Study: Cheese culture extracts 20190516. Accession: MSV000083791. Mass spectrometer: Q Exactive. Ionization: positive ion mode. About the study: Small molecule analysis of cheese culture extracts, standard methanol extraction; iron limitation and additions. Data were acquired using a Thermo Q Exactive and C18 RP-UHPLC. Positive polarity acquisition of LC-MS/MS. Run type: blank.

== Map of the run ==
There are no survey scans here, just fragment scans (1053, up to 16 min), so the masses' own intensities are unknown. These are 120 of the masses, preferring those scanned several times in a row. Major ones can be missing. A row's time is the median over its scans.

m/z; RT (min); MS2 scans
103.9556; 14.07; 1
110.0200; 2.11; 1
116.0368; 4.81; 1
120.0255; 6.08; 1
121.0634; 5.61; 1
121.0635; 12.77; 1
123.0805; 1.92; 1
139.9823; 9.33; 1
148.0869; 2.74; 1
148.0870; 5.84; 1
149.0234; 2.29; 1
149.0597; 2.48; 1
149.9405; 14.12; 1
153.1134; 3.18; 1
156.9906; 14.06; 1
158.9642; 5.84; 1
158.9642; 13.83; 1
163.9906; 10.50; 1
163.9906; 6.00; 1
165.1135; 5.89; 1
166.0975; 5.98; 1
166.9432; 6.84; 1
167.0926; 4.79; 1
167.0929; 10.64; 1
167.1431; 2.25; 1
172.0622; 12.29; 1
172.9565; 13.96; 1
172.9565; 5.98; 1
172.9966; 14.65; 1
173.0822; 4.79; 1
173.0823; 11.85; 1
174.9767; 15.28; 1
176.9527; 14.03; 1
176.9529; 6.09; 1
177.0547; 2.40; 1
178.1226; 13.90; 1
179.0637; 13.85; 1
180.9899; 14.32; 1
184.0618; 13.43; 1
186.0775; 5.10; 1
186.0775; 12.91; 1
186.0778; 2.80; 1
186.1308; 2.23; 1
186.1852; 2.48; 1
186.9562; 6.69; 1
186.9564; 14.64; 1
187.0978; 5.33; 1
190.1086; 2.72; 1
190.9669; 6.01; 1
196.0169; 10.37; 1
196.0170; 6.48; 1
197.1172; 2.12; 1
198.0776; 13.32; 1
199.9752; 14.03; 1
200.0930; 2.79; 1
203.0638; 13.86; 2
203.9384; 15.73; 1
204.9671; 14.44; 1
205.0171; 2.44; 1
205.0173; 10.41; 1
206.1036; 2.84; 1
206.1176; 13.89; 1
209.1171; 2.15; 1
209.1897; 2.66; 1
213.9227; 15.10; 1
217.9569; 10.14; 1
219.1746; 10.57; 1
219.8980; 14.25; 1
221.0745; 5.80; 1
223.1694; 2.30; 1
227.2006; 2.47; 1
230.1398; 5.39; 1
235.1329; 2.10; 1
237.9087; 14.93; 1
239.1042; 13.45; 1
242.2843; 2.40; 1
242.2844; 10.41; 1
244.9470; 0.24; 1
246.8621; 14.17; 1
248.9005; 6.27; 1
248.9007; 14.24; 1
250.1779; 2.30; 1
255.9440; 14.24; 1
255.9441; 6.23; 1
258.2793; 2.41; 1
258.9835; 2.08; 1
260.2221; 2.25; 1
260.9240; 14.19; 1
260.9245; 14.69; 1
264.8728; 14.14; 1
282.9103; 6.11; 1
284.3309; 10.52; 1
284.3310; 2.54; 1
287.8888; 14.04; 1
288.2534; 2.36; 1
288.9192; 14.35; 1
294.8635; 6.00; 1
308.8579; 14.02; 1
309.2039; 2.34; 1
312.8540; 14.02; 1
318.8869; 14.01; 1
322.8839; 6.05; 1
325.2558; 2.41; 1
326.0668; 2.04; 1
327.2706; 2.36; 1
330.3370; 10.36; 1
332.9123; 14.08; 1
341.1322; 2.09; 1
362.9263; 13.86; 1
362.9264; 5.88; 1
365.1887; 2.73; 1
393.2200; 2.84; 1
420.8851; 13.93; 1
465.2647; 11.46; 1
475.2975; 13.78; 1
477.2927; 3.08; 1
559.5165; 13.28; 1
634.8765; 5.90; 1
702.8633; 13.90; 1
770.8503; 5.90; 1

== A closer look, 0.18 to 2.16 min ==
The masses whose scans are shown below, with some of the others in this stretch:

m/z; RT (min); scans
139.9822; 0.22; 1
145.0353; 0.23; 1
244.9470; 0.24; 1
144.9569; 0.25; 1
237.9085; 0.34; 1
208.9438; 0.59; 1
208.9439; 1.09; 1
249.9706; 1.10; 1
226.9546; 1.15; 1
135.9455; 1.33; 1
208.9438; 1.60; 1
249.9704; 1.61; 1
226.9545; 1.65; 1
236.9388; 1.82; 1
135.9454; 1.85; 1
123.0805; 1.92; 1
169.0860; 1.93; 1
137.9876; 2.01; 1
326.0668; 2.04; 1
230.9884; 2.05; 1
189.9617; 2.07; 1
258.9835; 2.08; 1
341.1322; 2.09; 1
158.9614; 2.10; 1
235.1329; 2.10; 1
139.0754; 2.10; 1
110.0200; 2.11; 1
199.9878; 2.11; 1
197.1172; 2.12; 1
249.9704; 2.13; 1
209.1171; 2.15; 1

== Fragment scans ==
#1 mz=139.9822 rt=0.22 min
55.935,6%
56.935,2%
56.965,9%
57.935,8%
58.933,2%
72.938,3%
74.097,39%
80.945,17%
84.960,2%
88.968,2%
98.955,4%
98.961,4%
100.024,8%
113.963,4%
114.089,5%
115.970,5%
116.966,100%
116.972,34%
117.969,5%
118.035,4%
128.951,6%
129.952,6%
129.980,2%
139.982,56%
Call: Likely inorganic or metal-containing ion.

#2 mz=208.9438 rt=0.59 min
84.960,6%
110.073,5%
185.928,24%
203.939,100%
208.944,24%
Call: Likely inorganic or metal-containing ion. A better scan would help confirm this.

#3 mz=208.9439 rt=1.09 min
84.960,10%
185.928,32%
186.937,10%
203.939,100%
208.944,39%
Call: Likely inorganic or metal-containing ion. A better scan would help confirm this.

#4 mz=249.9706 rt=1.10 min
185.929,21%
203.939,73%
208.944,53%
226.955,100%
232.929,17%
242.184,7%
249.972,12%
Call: Likely inorganic or metal-containing ion.

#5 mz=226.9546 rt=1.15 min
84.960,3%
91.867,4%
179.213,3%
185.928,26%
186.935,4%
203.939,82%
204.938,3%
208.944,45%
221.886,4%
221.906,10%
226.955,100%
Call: Likely salt cluster ion.

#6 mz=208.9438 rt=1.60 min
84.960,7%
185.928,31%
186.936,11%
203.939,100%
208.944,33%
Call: Likely inorganic or metal-containing ion. A better scan would help confirm this.

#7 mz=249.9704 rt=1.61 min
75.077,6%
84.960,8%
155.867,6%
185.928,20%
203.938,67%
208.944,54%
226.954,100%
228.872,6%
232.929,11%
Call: Likely inorganic or metal-containing ion.

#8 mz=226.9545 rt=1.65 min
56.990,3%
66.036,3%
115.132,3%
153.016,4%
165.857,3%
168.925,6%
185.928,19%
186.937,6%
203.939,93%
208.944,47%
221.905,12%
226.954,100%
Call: Likely salt cluster ion.

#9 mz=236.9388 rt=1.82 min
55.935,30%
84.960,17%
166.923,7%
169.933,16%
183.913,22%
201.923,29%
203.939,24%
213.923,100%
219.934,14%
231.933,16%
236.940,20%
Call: Likely inorganic or metal-containing ion.

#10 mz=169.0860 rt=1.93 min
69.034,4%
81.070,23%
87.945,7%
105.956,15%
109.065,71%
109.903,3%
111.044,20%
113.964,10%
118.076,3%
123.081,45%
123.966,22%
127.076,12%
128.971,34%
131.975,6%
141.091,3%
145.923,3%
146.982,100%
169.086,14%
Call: C9H13O3+; most likely C9H12O3 as [M+H]+. No structure assigned.

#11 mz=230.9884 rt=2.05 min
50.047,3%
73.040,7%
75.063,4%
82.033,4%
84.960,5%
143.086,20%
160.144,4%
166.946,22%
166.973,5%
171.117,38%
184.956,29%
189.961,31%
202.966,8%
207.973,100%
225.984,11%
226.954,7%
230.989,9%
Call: Likely inorganic or metal-containing ion.

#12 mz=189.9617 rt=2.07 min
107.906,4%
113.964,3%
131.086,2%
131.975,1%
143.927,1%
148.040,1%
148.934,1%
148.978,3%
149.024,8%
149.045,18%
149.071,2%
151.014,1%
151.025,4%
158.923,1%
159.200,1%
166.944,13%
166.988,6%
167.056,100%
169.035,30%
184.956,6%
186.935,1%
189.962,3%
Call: Likely siloxane background ion.

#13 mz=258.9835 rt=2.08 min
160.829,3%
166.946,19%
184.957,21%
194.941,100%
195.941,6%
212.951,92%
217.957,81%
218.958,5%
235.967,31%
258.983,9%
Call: Likely inorganic or metal-containing ion.

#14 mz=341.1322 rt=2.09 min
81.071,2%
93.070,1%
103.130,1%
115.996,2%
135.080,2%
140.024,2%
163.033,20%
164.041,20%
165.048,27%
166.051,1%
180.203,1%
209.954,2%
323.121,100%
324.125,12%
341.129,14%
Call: Tentative composition C19H21N2O2S+.
Peaks: 341.129: precursor | 323.121: C19H19N2OS+ (loss of H2O) | 165.048: C8H9N2S+ | 164.041: C8H8N2S+• | 163.033: C8H7N2S+

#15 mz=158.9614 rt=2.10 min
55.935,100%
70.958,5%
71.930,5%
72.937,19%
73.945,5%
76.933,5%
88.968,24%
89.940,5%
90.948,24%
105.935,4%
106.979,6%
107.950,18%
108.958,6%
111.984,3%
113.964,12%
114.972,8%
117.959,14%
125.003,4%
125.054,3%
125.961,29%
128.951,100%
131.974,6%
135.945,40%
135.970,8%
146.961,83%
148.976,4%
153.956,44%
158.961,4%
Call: Likely salt cluster ion.

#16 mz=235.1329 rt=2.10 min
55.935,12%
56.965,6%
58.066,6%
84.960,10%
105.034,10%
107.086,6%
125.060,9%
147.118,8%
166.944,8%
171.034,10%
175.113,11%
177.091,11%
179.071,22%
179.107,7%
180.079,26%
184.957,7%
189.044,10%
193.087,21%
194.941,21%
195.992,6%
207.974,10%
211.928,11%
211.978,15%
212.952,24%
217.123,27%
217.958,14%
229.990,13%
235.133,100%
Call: Ion formula C14H19O3+; adduct and structure open.

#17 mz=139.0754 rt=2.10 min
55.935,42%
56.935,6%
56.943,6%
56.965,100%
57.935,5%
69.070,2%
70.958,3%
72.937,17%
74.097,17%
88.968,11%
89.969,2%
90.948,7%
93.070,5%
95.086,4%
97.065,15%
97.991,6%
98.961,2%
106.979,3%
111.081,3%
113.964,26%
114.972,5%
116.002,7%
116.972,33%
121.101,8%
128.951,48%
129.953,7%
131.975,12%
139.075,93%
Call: Tentative composition C8H11O2+. A better scan would help confirm this. Much of the strong signal is not assigned to this ion.

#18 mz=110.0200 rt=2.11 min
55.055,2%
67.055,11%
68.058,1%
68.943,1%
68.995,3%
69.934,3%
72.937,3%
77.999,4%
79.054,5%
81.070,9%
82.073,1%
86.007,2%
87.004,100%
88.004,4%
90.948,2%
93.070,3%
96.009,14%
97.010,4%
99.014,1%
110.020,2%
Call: Unassigned.

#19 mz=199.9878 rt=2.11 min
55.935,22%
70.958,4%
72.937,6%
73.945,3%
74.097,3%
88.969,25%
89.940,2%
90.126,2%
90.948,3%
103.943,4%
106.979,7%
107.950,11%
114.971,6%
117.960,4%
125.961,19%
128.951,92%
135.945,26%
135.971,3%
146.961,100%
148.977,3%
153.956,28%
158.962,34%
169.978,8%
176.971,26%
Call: Likely inorganic or metal-containing ion.

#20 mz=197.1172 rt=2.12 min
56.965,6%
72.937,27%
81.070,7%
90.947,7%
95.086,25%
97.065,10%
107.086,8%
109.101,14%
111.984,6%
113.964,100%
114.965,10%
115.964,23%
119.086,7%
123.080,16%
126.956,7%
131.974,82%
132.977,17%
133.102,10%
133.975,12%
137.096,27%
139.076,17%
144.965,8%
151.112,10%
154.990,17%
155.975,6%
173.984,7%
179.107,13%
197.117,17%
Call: Ion formula C11H17O3+; adduct and structure open. Much of the strong signal is not assigned to this ion.

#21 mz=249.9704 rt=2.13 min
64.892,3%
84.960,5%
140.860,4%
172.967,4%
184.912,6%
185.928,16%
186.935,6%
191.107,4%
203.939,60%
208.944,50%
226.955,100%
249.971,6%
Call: Likely inorganic or metal-containing ion.

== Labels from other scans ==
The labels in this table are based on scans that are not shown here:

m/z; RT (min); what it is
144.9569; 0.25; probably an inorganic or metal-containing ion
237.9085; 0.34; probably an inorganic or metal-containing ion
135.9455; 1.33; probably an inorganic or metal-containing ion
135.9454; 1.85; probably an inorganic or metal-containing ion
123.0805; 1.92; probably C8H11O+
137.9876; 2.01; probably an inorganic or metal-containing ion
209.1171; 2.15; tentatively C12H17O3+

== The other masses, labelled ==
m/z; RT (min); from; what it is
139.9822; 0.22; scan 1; probably an inorganic or metal-containing ion
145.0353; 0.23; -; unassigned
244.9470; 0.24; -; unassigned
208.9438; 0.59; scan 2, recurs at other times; probably an inorganic or metal-containing ion (perhaps background, or a peak's tail)
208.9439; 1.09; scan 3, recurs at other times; probably an inorganic or metal-containing ion (perhaps background, or a peak's tail)
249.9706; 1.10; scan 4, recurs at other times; probably an inorganic or metal-containing ion (perhaps background, or a peak's tail)
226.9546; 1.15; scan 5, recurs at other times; probably a salt cluster ion (perhaps background, or a peak's tail)
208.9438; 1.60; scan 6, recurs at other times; probably an inorganic or metal-containing ion (perhaps background, or a peak's tail)
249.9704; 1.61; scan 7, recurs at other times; probably an inorganic or metal-containing ion (perhaps background, or a peak's tail)
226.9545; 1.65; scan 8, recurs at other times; probably a salt cluster ion (perhaps background, or a peak's tail)
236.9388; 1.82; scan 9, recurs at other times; probably an inorganic or metal-containing ion (perhaps background, or a peak's tail)
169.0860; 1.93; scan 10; probably C9H12O3 [M+H]+
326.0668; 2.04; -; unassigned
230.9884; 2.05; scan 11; probably an inorganic or metal-containing ion
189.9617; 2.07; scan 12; probably a siloxane background ion
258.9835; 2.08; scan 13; probably an inorganic or metal-containing ion
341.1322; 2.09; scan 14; tentatively C19H21N2O2S+
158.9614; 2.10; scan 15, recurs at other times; probably a salt cluster ion (perhaps background, or a peak's tail)
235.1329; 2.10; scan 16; probably C14H19O3+
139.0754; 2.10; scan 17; tentatively C8H11O2+ (the spectrum may be mixed)
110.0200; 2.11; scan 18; unassigned
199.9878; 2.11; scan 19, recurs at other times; probably an inorganic or metal-containing ion (perhaps background, or a peak's tail)
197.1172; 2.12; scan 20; probably C11H17O3+ (the spectrum may be mixed)
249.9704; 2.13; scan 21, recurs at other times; probably an inorganic or metal-containing ion (perhaps background, or a peak's tail)